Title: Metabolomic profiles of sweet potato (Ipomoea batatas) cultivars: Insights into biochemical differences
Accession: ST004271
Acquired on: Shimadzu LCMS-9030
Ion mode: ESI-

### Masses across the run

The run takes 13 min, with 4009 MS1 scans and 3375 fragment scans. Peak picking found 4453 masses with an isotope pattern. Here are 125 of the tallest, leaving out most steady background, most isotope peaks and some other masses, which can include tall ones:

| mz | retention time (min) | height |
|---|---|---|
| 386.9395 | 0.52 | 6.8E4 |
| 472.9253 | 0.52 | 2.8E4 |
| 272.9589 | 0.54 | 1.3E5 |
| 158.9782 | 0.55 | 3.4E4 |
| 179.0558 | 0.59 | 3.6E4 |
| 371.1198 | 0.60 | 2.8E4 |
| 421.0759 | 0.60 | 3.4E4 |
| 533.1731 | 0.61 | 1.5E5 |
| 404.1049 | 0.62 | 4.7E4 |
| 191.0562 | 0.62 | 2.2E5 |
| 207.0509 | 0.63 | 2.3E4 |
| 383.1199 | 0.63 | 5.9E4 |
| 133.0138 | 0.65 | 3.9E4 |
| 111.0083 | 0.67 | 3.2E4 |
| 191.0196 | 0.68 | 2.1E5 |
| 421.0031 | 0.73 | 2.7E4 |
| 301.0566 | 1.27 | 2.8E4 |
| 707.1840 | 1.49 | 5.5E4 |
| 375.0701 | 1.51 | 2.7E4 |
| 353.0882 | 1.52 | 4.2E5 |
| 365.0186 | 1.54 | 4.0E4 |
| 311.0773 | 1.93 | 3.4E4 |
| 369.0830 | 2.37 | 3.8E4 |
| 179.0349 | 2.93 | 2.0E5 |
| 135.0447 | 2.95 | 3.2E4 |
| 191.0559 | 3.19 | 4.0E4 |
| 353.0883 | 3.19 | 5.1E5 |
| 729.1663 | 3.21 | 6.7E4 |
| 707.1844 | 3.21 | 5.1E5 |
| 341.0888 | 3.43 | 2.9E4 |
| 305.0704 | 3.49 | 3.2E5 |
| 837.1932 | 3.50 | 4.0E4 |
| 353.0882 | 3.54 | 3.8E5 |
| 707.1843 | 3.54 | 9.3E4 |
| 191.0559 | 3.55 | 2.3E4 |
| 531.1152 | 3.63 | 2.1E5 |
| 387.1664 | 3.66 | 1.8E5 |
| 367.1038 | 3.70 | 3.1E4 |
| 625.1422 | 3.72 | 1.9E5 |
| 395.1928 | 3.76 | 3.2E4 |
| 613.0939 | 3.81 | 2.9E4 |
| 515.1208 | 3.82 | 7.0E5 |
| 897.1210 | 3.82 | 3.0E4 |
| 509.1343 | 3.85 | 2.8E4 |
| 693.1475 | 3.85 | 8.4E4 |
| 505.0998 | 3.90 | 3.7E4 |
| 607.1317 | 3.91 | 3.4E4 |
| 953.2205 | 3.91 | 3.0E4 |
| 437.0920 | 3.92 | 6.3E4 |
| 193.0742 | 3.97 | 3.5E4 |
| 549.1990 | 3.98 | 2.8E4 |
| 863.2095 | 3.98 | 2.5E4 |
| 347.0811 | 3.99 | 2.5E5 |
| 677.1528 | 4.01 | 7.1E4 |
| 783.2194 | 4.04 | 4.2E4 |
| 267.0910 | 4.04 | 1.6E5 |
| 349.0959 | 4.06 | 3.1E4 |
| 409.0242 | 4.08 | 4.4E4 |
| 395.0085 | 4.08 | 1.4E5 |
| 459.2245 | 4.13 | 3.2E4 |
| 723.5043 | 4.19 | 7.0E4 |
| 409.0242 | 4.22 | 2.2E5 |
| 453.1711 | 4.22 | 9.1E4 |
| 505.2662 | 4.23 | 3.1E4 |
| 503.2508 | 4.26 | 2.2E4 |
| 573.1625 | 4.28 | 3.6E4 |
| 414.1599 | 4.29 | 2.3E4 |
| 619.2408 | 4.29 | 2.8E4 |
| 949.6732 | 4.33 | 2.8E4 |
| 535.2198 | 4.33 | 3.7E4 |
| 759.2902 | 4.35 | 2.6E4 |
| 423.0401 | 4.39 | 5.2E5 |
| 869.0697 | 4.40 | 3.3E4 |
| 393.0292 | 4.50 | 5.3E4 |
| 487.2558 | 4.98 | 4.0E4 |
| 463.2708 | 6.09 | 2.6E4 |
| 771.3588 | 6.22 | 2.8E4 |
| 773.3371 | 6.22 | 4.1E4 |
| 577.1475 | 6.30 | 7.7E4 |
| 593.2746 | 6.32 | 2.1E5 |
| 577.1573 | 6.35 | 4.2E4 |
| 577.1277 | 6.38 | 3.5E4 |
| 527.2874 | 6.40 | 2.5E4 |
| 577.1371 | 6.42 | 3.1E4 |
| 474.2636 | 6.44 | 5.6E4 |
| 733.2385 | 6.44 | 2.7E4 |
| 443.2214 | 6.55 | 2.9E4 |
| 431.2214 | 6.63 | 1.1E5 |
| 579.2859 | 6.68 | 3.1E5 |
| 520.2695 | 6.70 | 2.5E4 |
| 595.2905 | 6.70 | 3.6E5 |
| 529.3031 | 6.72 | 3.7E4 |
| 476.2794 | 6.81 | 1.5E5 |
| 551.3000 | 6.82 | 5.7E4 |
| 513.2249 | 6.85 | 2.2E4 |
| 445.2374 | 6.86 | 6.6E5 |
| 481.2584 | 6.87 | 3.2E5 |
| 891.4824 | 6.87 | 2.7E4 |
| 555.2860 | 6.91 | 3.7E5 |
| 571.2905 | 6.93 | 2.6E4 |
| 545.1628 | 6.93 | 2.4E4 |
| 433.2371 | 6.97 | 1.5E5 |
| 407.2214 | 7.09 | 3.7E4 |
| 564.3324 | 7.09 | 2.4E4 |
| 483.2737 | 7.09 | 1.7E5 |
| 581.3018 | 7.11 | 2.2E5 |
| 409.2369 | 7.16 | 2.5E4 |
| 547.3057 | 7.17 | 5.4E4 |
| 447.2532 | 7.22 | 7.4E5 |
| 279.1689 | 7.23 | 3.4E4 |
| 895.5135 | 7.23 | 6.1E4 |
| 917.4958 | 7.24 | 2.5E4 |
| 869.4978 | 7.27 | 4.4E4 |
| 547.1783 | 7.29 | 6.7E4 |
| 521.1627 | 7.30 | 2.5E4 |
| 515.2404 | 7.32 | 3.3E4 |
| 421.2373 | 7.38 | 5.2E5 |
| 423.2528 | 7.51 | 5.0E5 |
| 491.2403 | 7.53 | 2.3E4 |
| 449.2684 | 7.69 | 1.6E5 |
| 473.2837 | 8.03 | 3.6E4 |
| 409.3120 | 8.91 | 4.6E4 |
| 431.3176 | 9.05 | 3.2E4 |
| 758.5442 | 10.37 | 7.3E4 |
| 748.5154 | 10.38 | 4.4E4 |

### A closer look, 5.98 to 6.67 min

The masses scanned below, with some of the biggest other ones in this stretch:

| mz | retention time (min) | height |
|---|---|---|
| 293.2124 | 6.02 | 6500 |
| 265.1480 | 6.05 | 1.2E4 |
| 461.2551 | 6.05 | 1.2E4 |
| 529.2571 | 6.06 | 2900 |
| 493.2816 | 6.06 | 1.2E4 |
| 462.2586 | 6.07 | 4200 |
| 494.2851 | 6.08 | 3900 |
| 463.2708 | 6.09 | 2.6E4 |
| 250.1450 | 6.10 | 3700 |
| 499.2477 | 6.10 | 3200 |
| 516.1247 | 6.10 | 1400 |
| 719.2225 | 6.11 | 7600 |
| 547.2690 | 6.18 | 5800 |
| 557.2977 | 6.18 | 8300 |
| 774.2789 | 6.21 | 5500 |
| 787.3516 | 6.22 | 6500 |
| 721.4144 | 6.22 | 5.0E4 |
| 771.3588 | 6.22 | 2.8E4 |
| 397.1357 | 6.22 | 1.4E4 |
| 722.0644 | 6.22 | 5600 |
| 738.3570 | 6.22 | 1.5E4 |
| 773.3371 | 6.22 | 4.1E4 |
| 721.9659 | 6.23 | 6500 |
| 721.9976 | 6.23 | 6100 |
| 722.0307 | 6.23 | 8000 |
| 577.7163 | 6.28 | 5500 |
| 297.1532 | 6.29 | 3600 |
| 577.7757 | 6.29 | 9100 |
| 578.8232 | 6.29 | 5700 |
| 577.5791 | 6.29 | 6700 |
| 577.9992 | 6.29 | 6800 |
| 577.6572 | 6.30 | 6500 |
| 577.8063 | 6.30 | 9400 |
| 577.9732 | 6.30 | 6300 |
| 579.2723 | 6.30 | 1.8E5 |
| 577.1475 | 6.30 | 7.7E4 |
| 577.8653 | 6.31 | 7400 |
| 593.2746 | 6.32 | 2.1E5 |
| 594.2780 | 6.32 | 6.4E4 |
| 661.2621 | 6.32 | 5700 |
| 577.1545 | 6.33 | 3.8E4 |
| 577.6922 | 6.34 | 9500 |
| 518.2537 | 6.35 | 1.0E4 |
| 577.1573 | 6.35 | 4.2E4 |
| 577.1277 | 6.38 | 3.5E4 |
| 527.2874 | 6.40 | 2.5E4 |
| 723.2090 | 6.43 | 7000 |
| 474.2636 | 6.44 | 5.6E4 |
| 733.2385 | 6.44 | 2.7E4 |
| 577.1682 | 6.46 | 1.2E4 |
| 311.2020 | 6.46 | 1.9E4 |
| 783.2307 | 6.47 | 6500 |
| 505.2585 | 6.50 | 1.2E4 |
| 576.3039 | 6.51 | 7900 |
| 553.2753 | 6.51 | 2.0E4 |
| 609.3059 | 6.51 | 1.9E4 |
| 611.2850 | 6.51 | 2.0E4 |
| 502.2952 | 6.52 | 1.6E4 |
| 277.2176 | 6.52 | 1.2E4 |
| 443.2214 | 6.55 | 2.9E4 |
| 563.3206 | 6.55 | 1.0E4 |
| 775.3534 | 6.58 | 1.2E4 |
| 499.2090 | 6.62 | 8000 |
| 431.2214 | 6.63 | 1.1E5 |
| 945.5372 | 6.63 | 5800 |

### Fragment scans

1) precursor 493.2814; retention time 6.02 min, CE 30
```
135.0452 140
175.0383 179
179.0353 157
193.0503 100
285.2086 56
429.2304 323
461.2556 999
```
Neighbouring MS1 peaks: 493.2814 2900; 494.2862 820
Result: Ion C27H41O8-, likely [M-H]- of C27H42O8; structure open.
Peak assignments:
135.0452: C8H7O2-
179.0353: C9H7O4-
193.0503: C10H9O4-
461.2556: C26H37O7- loss of CH4O

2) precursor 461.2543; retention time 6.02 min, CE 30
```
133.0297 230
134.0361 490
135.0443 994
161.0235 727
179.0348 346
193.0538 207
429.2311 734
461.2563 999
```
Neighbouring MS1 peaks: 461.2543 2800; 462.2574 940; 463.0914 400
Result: Elutes with scan 1, whose fragments include this mass, so it may be a piece formed before the scan. From this scan alone: Ion formula probably C26H37O7-.
Peak assignments:
133.0297: C8H5O2-
135.0443: C8H7O2-
161.0235: C9H5O3-
179.0348: C9H7O4-
461.2563: precursor

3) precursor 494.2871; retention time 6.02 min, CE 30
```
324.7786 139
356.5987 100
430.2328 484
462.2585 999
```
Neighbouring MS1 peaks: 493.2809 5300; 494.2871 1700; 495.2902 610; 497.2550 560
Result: Ion formula probably C27H41O8-. What was isolated is the M+1 isotope of that ion.

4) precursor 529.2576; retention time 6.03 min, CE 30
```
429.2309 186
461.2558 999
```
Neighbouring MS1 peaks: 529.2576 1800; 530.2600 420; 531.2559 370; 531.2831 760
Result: Appears at about the same time as scan 1, and together they fit one molecule, C27H42O8, as [M-H]- there and [M+Cl]- here. The ion is then C27H42ClO8-.

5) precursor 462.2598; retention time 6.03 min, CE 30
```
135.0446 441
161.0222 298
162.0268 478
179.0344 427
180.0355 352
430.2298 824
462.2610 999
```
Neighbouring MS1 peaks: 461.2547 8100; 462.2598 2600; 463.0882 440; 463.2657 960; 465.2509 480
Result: Ion formula probably C26H37O7-. What was isolated is the M+1 isotope of that ion.

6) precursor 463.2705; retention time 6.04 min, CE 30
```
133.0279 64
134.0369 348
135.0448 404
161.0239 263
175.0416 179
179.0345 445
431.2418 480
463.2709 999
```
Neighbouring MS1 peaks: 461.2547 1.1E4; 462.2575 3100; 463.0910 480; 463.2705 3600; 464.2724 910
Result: Ion formula probably C26H39O7-. A better scan would help confirm this.
Peak assignments:
134.0369: C8H6O2-•
135.0448: C8H7O2-
161.0239: C9H5O3-
179.0345: C9H7O4-
431.2418: C25H35O6- loss of CH4O
463.2709: precursor

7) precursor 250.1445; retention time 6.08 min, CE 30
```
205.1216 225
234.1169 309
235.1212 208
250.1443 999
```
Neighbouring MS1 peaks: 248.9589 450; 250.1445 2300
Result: The ion is C14H20NO3-. A better scan would help confirm this.

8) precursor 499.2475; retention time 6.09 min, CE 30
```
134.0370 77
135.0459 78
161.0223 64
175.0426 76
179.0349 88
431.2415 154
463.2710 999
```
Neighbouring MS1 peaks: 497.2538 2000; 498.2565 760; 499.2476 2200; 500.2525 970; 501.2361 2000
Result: Ion formula probably C26H40ClO7-. Another ion of the same compound would help confirm this.
Peak assignments:
135.0459: C8H7O2-
179.0349: C9H7O4-
463.2710: C26H39O7- loss of HCl

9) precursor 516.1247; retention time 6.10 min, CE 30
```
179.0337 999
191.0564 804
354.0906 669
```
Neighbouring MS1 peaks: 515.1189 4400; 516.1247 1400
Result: The ion is C25H23O12-. What was isolated is the M+1 isotope of that ion.

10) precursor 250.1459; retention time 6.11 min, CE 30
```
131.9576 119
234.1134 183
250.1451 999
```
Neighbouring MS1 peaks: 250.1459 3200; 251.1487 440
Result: Ion C14H20NO3-, likely [M-H]- of C14H21NO3; structure open. A better scan would help confirm this.
Peak assignments:
234.1134: C13H16NO3- loss of CH4
250.1451: precursor

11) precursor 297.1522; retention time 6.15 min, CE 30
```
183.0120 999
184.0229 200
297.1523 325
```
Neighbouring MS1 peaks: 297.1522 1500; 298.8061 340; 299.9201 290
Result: Ion C16H25O3S-, likely [M-H]- of C16H26O3S; structure open. Class: Benzene and substituted derivatives.
Candidates for C16H26O3S [M-H]-, with the chance of each:
4-decan-3-ylbenzenesulfonic acid, CCCCCCCC(CC)c1ccc(S(=O)(=O)O)cc1 0.19
4-decan-2-ylbenzenesulfonic acid, CCCCCCCCC(C)c1ccc(S(=O)(=O)O)cc1 0.07
4-decylbenzenesulfonic acid, CCCCCCCCCCc1ccc(S(=O)(=O)O)cc1 0.05
4-decan-5-ylbenzenesulfonic acid, CCCCCC(CCCC)c1ccc(S(=O)(=O)O)cc1 0.04
C10-LAS, CCCCCCC(CCC)c1ccc(S(=O)(=O)O)cc1 0.04
not listed 0.61
Peak assignments:
183.0120: C8H7O3S-
297.1523: precursor

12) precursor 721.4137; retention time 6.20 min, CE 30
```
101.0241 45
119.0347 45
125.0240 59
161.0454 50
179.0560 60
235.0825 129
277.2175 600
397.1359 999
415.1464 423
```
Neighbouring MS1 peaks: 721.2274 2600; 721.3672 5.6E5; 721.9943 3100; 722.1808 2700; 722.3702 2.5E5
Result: Low-mass fragments fit 161.0454 C6H9O5-, 125.0240 C6H5O3-. The spectrum may be mixed.

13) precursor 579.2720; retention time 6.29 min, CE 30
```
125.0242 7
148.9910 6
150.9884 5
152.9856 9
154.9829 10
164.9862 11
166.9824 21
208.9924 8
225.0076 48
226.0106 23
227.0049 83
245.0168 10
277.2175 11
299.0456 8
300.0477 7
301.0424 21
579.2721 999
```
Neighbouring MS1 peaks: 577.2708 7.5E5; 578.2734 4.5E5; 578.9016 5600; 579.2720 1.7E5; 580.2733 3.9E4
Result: Formula candidates: C24H43N4O10S- 0.72. Top candidate: [M-H]- of C24H44N4O10S. Assuming C24H43N4O10S-: fragment formulas: 301.0424 C9H9N4O8-, 277.2175 C18H29O2-, 164.9862 C4H5O5S-, 152.9856 C3H5O5S-, 148.9910 C4H5O4S-, 125.0242 C6H5O3-.

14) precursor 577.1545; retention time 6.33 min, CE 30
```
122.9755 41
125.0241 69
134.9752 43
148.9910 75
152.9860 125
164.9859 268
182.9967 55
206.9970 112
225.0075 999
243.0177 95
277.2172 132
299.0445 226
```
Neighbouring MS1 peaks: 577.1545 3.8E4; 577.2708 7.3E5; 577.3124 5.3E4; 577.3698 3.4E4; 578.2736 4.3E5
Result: Formula candidates: C31H29O9S- 0.68. Top candidate: [M-H]- of C31H30O9S. Assuming C31H29O9S-: assigned product ions: 299.0445 C9H15O9S-, 243.0177 C6H11O8S-, 225.0075 C6H9O7S-, 206.9970 C6H7O6S-, 182.9967 C4H7O6S-, 164.9859 C4H5O5S-, 152.9860 C3H5O5S-, 148.9910 C4H5O4S-, 134.9752 C3H3O4S-, 125.0241 C6H5O3-, 122.9755 C2H3O4S-. The spectrum may be mixed.

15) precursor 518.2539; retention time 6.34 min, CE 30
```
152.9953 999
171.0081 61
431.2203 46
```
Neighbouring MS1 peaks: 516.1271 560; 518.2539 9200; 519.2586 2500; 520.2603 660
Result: [M-H]- of LPS 18:3, C24H42NO9P.
Peak assignments:
152.9953: C3H6O5P-
431.2203: C21H36O7P- loss of C3H5NO2

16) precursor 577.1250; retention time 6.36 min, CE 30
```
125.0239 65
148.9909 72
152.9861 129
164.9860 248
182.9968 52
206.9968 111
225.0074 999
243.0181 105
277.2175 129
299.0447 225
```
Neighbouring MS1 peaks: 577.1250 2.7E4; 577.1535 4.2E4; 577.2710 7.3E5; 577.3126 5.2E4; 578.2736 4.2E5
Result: Formula candidates: C23H29O15S- 0.92. Top candidate: [M-H]- of C23H30O15S. Assuming C23H29O15S-: fragment formulas: 299.0447 C9H15O9S-, 243.0181 C6H11O8S-, 225.0074 C6H9O7S-, 206.9968 C6H7O6S-, 182.9968 C4H7O6S-, 164.9860 C4H5O5S-, 152.9861 C3H5O5S-, 148.9909 C4H5O4S-, 125.0239 C6H5O3-. The spectrum may be mixed.

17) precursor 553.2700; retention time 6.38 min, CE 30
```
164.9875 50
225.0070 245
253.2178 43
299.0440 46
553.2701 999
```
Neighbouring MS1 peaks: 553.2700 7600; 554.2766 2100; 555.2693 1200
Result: Ion C25H45O11S-, likely [M-H]- of C25H46O11S; structure open. Class: Glycerolipids.
Peak assignments:
225.0070: C6H9O7S-
253.2178: C16H29O2-
299.0440: C9H15O9S-
553.2701: precursor

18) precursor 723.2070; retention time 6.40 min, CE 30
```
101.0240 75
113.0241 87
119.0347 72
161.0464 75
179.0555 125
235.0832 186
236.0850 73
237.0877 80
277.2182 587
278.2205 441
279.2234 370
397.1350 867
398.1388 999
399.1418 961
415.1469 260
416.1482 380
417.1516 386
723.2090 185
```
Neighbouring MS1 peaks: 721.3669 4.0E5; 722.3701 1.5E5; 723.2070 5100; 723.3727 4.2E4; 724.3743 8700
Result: Low-mass fragments fit 113.0241 C5H5O3-, 101.0240 C4H5O3-. The spectrum may be mixed.

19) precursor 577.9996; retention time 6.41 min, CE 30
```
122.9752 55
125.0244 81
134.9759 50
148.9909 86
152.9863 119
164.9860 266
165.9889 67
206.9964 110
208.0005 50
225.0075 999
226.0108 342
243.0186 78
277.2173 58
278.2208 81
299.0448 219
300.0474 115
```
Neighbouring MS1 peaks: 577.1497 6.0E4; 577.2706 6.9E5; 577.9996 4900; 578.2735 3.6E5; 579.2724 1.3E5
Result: Reads as multiply charged ion. Another ion of the same compound would help confirm this. The spectrum may be mixed.

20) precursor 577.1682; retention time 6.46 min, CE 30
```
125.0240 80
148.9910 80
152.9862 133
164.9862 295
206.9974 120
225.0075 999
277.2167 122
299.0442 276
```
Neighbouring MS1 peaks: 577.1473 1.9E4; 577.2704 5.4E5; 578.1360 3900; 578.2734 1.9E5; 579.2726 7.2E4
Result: Formula candidates: C18H35N4O13P2- 0.15. Low-mass fragments fit 125.0240 C6H5O3-. The spectrum may be mixed.

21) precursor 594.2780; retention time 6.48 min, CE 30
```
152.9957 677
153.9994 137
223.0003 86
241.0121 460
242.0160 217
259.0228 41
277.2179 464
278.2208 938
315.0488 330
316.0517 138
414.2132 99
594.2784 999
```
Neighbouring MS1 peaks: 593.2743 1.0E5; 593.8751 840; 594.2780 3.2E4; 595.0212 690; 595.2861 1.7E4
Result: The ion is C27H46O12P-. What was isolated is the M+1 isotope of that ion.

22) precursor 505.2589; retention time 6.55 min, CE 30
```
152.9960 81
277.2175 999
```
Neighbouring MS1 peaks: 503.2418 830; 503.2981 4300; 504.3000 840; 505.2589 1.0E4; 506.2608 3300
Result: [M-H]- of LPG 18:3, C24H43O9P.
Peak assignments:
152.9960: C3H6O5P-
277.2175: C18H29O2-

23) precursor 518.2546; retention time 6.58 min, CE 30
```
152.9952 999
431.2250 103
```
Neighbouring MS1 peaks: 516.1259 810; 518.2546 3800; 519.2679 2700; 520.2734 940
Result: [M-H]- of LPS 18:3, C24H42NO9P.
Peak assignments:
152.9952: C3H6O5P-

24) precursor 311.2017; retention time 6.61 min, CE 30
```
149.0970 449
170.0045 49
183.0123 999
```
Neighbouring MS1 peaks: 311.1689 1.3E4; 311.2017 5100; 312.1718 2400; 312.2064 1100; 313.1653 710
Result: The ion is C21H27O2-. A better scan would help confirm this. Some main peaks are unassigned, so the spectrum may be mixed. The spectrum may be mixed.

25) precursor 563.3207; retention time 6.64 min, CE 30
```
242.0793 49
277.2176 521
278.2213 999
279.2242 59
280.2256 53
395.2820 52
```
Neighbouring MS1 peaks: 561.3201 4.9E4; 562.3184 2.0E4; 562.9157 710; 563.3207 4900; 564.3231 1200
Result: Ion formula probably C27H49NO9P-. What was isolated is the M+1 isotope of that ion. The spectrum may be mixed.

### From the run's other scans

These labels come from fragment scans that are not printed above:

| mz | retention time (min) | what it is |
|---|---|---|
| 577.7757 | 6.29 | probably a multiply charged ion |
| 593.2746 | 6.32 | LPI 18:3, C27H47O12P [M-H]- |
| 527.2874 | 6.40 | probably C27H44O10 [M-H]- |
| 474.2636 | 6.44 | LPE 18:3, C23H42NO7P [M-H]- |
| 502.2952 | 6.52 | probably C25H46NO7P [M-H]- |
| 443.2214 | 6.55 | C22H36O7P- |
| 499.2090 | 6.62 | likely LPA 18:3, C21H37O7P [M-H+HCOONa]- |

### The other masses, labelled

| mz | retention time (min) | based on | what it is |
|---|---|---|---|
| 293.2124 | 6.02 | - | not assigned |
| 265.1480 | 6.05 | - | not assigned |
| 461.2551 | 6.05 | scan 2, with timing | C26H37O7-, probably an in-source fragment of the molecule that gives 493.2816 (C27H42O8) |
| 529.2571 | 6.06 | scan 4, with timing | probably [M+Cl]- of the molecule that gives 493.2816 (C27H42O8) |
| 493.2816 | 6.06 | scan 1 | probably C27H42O8 [M-H]- |
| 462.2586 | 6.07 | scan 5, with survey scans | probably an isotope peak of 461.2551 |
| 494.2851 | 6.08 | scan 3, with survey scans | probably an isotope peak of 493.2816 |
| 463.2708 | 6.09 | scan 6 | tentatively C26H39O7- |
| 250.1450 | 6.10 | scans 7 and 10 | probably C14H21NO3 [M-H]- |
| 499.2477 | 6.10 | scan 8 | tentatively C26H40ClO7- |
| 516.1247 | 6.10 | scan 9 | perhaps an isotope peak of C25H23O12- |
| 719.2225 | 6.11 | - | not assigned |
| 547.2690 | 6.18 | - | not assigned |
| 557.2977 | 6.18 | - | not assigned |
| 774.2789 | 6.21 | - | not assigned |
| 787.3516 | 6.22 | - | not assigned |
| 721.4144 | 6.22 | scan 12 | not assigned |
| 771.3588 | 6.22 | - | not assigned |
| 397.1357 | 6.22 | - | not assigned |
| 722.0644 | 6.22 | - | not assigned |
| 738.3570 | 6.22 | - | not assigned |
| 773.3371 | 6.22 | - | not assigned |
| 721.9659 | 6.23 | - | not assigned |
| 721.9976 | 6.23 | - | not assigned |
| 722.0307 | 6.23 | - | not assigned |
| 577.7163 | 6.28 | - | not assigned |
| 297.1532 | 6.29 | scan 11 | probably C16H26O3S [M-H]- |
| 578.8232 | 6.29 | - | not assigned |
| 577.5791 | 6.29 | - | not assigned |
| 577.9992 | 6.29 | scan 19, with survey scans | probably an isotope peak of 577.6572 |
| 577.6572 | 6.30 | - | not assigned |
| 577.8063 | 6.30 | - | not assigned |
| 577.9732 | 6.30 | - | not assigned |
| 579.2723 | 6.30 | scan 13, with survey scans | probably an isotope peak of 577.2706 |
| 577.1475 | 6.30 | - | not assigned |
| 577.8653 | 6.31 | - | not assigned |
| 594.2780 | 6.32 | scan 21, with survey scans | probably an isotope peak of 593.2746 |
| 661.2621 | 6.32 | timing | probably [M-H+HCOONa]- of the molecule that gives 593.2746 (LPI 18:3) |
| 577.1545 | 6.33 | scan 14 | not assigned |
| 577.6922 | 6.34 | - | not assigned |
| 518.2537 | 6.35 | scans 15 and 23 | LPS 18:3, C24H42NO9P [M-H]- |
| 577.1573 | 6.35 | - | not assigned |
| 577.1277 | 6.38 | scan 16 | not assigned |
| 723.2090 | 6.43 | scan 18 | not assigned |
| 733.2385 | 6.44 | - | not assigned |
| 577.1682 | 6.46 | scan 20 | not assigned |
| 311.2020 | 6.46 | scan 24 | probably C21H27O2- (the spectrum may be mixed) |
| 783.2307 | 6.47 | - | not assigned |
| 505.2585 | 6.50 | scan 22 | LPG 18:3, C24H43O9P [M-H]- |
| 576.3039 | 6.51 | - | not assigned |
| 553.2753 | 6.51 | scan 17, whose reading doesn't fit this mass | not assigned |
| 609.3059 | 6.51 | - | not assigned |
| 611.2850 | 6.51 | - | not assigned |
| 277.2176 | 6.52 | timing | probably an in-source fragment of the molecule that gives 505.2585 (LPG 18:3) |
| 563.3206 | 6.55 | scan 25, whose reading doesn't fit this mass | not assigned |
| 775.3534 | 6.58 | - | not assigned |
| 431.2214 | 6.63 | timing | probably [M-H]- of the molecule that gives 499.2090 (likely LPA 18:3) |
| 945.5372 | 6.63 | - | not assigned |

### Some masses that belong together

- At 6.06 min, 3 masses probably come from one molecule, C27H42O8: 493.2816 [M-H]-, 529.2571 [M+Cl]- and 461.2551 fragment.
- At 6.32 min, 2 masses probably come from one molecule, LPI 18:3 (C27H47O12P): 593.2746 [M-H]- and 661.2621 [M-H+HCOONa]-.
- At 6.50 min, 2 masses probably come from one molecule, LPG 18:3 (C24H43O9P): 505.2585 [M-H]- and 277.2176 fragment.
- At 6.62 min, 2 masses probably come from one molecule, likely LPA 18:3 (C21H37O7P): 499.2090 [M-H+HCOONa]- and 431.2214 [M-H]-.